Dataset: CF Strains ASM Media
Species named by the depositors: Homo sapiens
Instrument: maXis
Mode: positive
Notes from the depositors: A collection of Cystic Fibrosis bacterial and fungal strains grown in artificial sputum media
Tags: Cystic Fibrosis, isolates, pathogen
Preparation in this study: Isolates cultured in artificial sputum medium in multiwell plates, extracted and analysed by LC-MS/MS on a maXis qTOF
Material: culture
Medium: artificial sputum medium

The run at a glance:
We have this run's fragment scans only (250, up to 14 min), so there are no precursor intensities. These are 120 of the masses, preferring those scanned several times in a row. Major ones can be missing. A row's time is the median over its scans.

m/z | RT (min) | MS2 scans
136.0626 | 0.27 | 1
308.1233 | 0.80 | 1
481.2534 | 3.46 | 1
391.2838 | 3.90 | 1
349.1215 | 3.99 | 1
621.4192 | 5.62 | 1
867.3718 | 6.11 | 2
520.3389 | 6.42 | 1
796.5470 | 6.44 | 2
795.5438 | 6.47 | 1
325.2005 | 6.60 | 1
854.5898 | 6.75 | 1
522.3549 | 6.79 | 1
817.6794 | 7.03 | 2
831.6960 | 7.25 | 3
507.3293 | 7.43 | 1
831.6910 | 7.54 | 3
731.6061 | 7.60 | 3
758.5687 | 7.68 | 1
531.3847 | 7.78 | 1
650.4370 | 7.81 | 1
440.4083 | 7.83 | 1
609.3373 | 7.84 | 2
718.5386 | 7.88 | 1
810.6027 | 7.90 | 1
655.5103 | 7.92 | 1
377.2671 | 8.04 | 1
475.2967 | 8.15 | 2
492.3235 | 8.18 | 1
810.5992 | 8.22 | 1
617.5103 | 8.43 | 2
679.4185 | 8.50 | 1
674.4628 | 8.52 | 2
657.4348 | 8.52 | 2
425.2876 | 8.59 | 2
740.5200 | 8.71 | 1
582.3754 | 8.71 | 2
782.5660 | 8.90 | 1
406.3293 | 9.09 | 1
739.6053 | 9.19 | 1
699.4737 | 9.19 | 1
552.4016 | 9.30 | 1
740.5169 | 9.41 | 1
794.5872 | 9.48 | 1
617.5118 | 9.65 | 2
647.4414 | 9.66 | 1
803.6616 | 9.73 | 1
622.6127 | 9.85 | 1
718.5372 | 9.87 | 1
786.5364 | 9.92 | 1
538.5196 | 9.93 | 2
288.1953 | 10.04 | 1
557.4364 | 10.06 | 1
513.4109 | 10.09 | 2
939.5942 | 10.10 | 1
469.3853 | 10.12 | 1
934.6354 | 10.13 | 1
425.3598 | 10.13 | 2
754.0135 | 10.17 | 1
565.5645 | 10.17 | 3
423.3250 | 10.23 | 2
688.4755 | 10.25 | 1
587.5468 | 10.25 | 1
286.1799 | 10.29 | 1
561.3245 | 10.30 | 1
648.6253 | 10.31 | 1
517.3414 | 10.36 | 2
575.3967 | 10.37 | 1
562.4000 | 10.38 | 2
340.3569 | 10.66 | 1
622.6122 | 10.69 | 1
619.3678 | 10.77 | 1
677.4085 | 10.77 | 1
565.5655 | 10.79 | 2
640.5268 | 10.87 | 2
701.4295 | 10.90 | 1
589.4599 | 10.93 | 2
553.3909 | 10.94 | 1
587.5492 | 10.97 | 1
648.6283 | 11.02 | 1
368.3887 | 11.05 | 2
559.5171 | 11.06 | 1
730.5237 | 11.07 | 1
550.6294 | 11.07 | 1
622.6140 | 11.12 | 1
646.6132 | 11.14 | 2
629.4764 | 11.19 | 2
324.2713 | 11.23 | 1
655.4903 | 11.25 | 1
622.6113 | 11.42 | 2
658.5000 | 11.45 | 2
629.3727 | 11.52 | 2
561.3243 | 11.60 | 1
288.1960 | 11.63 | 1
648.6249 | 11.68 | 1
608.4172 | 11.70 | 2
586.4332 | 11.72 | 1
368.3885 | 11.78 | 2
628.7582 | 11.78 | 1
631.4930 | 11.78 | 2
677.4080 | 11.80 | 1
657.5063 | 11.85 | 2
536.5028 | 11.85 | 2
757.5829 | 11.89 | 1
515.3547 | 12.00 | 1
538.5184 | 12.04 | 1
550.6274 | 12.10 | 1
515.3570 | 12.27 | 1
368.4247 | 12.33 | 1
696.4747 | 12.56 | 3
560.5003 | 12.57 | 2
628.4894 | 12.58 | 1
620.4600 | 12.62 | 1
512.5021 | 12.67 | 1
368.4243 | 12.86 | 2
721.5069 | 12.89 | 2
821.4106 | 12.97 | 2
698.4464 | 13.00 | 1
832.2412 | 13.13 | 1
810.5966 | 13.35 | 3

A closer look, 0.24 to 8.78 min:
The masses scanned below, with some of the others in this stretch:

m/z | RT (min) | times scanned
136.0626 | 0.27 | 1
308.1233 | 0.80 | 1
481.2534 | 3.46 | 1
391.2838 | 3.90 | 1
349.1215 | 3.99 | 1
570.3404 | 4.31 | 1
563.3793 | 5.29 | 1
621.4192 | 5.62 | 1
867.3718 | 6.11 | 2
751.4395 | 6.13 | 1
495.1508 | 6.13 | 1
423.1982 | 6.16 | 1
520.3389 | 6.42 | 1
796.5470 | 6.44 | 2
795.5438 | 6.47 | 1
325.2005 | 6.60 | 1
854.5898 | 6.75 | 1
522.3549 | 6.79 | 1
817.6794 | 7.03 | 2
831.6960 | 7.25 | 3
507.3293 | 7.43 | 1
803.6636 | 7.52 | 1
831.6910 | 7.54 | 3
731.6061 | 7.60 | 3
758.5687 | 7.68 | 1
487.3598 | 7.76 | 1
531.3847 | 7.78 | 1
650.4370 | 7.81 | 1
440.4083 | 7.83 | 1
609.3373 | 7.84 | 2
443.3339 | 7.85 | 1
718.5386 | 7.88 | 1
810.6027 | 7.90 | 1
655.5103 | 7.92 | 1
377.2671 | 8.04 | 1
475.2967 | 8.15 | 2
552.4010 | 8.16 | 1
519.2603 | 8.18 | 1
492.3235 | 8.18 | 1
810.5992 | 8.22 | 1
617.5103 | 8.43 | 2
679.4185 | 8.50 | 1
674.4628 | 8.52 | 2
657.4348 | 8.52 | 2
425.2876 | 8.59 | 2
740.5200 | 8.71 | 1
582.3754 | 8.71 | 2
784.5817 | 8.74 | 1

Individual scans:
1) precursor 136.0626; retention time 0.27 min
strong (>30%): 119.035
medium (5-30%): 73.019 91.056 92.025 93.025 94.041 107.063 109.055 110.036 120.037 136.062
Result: The ion is C5H6N5+. Class: Imidazopyrimidines.
Assigned peaks:
  136.062 precursor
  119.035 C5H3N4+
  94.041 C4H4N3+
  92.025 C4H2N3+

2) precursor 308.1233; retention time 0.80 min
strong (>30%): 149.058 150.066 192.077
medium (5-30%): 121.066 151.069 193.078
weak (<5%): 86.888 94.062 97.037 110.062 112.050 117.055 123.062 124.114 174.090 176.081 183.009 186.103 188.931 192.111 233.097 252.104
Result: C14H18N3O5+; most likely C14H17N3O5 as [M+H]+. No structure assigned. Class: Pyrimidine nucleosides.
Assigned peaks:
  192.077 C9H10N3O2+
  150.066 C7H8N3O+
  121.066 C8H9O+
  117.055 C5H9O3+
Candidates for C14H17N3O5 [M+H]+, with the chance of each:
  CC(=O)Cc1cnc2ccn(C3CC(O)C(CO)O3)c(=O)n12, p=0.48
  CC(=O)Cc1cn2c(=O)n(C3CC(O)C(CO)O3)ccc2n1 (in silico), p=0.03
  something else, p=0.49

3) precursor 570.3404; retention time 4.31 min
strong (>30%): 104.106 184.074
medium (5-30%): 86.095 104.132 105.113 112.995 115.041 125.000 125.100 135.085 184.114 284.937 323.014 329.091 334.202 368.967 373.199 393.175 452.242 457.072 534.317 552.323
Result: Neutral losses: 2 H2O to 534.317. By mass alone: 105.113 C3H13N4+, 104.106 C5H14NO+. Commonly read as 104.106 (choline), though other structures fit.

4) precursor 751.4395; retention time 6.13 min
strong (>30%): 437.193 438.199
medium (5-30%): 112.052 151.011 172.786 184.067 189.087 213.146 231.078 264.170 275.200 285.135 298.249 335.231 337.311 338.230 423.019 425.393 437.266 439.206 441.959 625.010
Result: Not annotated.

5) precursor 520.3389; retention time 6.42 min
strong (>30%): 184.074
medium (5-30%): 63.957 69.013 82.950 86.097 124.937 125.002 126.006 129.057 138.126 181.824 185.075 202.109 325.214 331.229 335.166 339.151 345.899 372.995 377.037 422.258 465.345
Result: Tentatively the lipid LPC 18:2 (C26H50NO7P, [M+H]+).
Assigned peaks:
  325.214 C15H34O5P+
  202.109 C9H16NO4+
  184.074 C5H15NO4P+
  138.126 C9H16N+
  86.097 C5H12N+

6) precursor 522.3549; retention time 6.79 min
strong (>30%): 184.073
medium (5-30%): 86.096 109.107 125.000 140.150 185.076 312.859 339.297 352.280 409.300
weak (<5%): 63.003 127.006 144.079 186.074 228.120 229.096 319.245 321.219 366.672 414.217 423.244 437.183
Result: The ion is C26H53NO7P+. Class: Glycerophospholipids.
Assigned peaks:
  321.219 C16H34O4P+
  184.073 C5H15NO4P+
  125.000 C2H6O4P+
  86.096 C5H12N+

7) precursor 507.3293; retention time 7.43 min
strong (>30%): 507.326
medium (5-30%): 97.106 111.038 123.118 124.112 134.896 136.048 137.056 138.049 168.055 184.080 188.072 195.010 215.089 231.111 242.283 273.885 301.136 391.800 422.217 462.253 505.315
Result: Tentative composition C27H48NaO7+. Another ion of the same compound would help confirm this.

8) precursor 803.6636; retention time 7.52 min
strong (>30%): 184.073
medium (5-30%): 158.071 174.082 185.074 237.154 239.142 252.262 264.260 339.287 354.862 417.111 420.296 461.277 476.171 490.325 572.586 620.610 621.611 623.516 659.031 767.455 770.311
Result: Tentatively the lipid SM 40:1;O3 (C45H91N2O7P, [M+H]+).
Assigned peaks:
  623.516 C33H72N2O6P+
  620.610 C44H78N+
  339.287 C21H39O3+
  184.073 C5H15NO4P+

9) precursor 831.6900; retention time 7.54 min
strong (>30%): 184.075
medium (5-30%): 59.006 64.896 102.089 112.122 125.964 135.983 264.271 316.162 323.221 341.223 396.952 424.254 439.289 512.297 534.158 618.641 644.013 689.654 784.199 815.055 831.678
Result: Tentative composition C47H96N2O7P+. A better scan would help confirm this.
Assigned peaks:
  323.221 C19H31O4+
  184.075 C12H10NO+

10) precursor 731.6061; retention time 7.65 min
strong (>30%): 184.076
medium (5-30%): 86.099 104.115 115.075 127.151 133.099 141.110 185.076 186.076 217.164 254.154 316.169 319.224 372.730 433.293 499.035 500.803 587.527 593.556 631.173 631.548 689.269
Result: Tentative composition C41H84N2O6P+. Class: Sphingolipids.
Assigned peaks:
  631.548 C37H76O5P+
  184.076 C12H10NO+
  115.075 C6H11O2+

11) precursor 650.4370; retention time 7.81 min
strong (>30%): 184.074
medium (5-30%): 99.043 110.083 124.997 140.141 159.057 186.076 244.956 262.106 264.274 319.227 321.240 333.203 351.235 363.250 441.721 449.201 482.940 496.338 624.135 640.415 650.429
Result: Tentatively the lipid PC 25:1;O (C33H64NO9P, [M+H]+).
Assigned peaks:
  496.338 C24H51NO7P+
  321.240 C20H33O3+
  319.227 C20H31O3+
  184.074 C5H15NO4P+
  99.043 C5H7O2+

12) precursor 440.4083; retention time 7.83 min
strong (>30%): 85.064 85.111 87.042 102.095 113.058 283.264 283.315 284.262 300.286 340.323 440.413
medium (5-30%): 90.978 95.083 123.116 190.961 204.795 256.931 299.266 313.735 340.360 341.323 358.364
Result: Tentative composition C27H54NO3+. A better scan would help confirm this. Much of the strong signal is not assigned to this ion.

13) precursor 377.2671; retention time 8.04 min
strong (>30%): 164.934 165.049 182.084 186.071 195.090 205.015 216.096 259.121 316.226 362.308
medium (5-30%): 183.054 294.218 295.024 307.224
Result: Tentative composition C23H37O4+. A better scan would help confirm this. Much of the strong signal is not assigned to this ion.

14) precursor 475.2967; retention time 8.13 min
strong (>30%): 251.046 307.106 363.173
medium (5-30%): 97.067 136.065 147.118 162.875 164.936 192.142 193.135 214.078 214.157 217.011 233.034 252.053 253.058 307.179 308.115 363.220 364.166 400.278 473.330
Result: Tentative composition C28H44O4P+. A better scan would help confirm this.
Assigned peaks:
  363.173 C20H28O4P+
  251.046 C12H12O4P+
  147.118 C11H15+
Candidates for C28H43O4P [M+H]+, with the chance of each:
  CC(C)(C)CC(C)(C)c1ccc(OP(=O)(O)Oc2ccc(C(C)(C)CC(C)(C)C)cc2)cc1, p=0.21
  bis(2,4-ditert-butylphenyl) hydrogen phosphate, CC(C)(C)c1ccc(OP(=O)(O)Oc2ccc(C(C)(C)C)cc2C(C)(C)C)c(C(C)(C)C)c1, p=0.09
  bis(4-octylphenyl) hydrogen phosphate, CCCCCCCCc1ccc(OP(=O)(O)Oc2ccc(CCCCCCCC)cc2)cc1, p=0.04
  something else, p=0.66

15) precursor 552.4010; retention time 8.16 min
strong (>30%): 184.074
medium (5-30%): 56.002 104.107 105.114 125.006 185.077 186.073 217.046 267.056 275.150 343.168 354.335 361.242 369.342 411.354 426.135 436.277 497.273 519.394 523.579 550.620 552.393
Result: lysophosphatidylcholine; LPC 20:0; C28H58NO7P; [M+H]+.
Assigned peaks:
  354.335 C22H44NO2+
  217.046 C5H14O7P+
  184.074 C5H15NO4P+
  104.107 C5H14NO+

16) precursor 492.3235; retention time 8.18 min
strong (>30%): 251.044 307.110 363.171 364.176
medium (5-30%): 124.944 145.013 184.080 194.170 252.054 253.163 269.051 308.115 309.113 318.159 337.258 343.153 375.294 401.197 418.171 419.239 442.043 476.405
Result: Tentative composition C30H42N3O3+. A better scan would help confirm this.
Assigned peaks:
  363.171 C22H23N2O3+
  318.159 C20H20N3O+
  307.110 C18H15N2O3+

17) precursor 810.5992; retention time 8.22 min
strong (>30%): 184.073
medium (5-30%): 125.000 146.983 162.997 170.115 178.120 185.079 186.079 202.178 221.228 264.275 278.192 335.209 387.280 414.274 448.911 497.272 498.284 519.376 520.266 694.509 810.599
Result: Likely the lipid PC 38:4 (C46H84NO8P, [M+H]+).
Assigned peaks:
  810.599 precursor
  278.192 C20H24N+
  221.228 C16H29+
  185.079 C9H13O4+
  184.073 C5H15NO4P+
  146.983 C4H4O4P+
  125.000 C2H6O4P+

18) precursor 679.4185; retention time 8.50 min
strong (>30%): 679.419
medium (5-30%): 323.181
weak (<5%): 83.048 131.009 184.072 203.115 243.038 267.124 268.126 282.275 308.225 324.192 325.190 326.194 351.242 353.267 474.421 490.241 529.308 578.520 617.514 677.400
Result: Tentative composition C39H60NaO8+. Another ion of the same compound would help confirm this.

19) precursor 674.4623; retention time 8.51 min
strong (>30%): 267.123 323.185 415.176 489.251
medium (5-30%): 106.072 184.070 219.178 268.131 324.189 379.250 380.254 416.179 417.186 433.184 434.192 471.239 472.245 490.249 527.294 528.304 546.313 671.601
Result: Likely CC(C)(C)c1cc(CCC(=O)OCC(CO)(CO)COC(=O)CCc2cc(C(C)(C)C)c(O)c(C(C)(C)C)c2)cc(C(C)(C)C)c1O (C39H60O8, [M+NH4]+).
Assigned peaks:
  489.251 C27H37O8+
  433.184 C23H29O8+
  379.250 C22H35O5+
  323.185 C18H27O5+
  267.123 C14H19O5+
Candidates for C39H60O8 [M+NH4]+, with the chance of each:
  CC(C)(C)c1cc(CCC(=O)OCC(CO)(CO)COC(=O)CCc2cc(C(C)(C)C)c(O)c(C(C)(C)C)c2)cc(C(C)(C)C)c1O, p=0.76
  something else, p=0.24

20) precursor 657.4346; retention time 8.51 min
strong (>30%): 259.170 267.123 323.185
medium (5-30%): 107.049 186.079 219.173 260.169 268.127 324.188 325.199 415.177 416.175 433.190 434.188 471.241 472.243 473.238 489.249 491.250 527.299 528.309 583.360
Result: Comes out with scan 19, and together they fit one molecule, C39H60O8, as [M+NH4]+ there and [M+H]+ here. Tentatively CC(C)(C)c1cc(CCC(=O)OCC(CO)(CO)COC(=O)CCc2cc(C(C)(C)C)c(O)c(C(C)(C)C)c2)cc(C(C)(C)C)c1O (C39H60O8, [M+H]+). Class: Benzene and substituted derivatives.
Assigned peaks:
  583.360 C35H51O7+
  527.299 C31H43O7+
  489.249 C27H37O8+
  471.241 C27H35O7+
  415.177 C23H27O7+
  325.199 C18H29O5+
  323.185 C18H27O5+
  267.123 C14H19O5+
  259.170 C17H23O2+
  219.173 C15H23O+
  107.049 C7H7O+
Candidates for C39H60O8 [M+H]+, with the chance of each:
  CC(C)(C)c1cc(CCC(=O)OCC(CO)(CO)COC(=O)CCc2cc(C(C)(C)C)c(O)c(C(C)(C)C)c2)cc(C(C)(C)C)c1O, p=0.60
  CC(C)(C)c1cc(CCC(=O)OCC(C)(COC(=O)CCc2cc(C(C)(C)C)c(O)c(C(C)(C)C)c2)C(O)O)cc(C(C)(C)C)c1O, p=0.07
  something else, p=0.33

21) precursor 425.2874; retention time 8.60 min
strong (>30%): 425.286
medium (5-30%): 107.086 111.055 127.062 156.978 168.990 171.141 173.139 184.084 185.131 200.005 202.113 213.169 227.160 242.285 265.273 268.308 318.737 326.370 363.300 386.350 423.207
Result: Tentative composition C22H42NaO6+. Another ion of the same compound would help confirm this.

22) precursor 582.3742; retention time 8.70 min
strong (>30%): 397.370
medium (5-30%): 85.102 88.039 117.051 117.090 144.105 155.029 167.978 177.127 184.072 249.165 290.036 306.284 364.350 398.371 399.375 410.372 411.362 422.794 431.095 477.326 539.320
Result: Tentatively the lipid PS O-22:0 (C28H56NO9P, [M+H]+).
Assigned peaks:
  397.370 C25H49O3+
  249.165 C19H21+
  184.072 C5H15NO4P+
  177.127 C12H17O+
  117.090 C6H13O2+
  88.039 C3H6NO2+
  85.102 C6H13+

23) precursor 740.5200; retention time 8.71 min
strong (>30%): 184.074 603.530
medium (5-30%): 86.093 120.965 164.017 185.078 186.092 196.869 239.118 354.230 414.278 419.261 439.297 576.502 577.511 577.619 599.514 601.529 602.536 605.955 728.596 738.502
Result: Tentatively the lipid PE 34:1 (C39H76NO8P, [M+Na]+). A better scan would help confirm this.
Assigned peaks:
  603.530 C37H72NaO4+
  601.529 C36H74O4P+
  576.502 C36H66NO4+
  186.092 C12H12NO+
  185.078 C7H14NaO4+

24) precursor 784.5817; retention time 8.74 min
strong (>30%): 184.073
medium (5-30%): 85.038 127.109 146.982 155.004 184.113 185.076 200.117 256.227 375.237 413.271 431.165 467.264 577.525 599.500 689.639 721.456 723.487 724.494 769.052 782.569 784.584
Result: C44H83NO8P+; most likely C44H82NO8P as [M+H]+. No structure assigned. Class: Glycerophospholipids.
Assigned peaks:
  784.584 precursor
  599.500 C39H67O4+
  413.271 C26H37O4+
  256.227 C15H30NO2+
  184.113 C13H14N+
  184.073 C5H15NO4P+

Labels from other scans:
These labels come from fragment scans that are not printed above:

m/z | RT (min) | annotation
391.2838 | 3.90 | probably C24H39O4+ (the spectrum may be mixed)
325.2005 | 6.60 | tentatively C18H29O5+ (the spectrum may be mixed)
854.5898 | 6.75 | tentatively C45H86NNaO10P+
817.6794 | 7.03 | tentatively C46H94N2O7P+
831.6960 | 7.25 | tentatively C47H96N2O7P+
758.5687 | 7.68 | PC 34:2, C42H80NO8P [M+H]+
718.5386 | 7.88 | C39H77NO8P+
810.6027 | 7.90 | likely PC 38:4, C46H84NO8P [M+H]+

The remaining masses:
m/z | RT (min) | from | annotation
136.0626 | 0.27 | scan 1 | C5H6N5+
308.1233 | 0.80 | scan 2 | probably C14H17N3O5 [M+H]+
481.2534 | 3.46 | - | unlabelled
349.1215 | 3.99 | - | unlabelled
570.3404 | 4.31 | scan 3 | unlabelled
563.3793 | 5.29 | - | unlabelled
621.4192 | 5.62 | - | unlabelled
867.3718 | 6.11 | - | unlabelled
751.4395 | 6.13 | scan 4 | unlabelled
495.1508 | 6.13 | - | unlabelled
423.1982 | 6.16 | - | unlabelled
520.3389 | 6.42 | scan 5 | tentatively LPC 18:2, C26H50NO7P [M+H]+
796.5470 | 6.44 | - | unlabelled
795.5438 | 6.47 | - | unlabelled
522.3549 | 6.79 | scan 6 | C26H53NO7P+
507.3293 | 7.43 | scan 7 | tentatively C27H48NaO7+
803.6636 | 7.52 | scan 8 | tentatively SM 40:1;O3, C45H91N2O7P [M+H]+
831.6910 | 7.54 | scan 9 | tentatively C47H96N2O7P+
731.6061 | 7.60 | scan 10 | tentatively C41H84N2O6P+
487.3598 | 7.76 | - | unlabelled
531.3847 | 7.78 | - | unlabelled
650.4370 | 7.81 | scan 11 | tentatively PC 25:1;O, C33H64NO9P [M+H]+
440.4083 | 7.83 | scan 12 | tentatively C27H54NO3+ (the spectrum may be mixed)
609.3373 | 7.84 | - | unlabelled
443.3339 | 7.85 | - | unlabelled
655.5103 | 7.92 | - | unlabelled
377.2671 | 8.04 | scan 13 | tentatively C23H37O4+ (the spectrum may be mixed)
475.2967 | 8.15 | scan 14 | tentatively C28H44O4P+
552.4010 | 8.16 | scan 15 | LPC 20:0, C28H58NO7P [M+H]+
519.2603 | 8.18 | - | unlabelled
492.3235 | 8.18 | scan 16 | tentatively C30H42N3O3+
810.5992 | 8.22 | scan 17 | likely PC 38:4, C46H84NO8P [M+H]+
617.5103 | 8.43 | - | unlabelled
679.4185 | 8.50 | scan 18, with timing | probably [M+Na]+ of the molecule that gives 674.4628 (C39H60O8), usually a lab contaminant
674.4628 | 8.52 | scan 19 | likely CC(C)(C)c1cc(CCC(=O)OCC(CO)(CO)COC(=O)CCc2cc(C(C)(C)C)c(O)c(C(C)(C)C)c2)cc(C(C)(C)C)c1O, C39H60O8 [M+NH4]+, usually a lab contaminant
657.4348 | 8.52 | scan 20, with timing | probably [M+H]+ of the molecule that gives 674.4628 (C39H60O8), usually a lab contaminant
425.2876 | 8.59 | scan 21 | tentatively C22H42NaO6+
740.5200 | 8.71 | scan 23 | tentatively PE 34:1, C39H76NO8P [M+Na]+
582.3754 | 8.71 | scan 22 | tentatively PS O-22:0, C28H56NO9P [M+H]+
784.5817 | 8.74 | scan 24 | probably C44H82NO8P [M+H]+

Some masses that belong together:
- At 8.52 min, 3 masses probably come from one molecule, likely CC(C)(C)c1cc(CCC(=O)OCC(CO)(CO)COC(=O)CCc2cc(C(C)(C)C)c(O)c(C(C)(C)C)c2)cc(C(C)(C)C)c1O (C39H60O8), usually a lab contaminant: 674.4628 [M+NH4]+, 657.4348 [M+H]+ and 679.4185 [M+Na]+.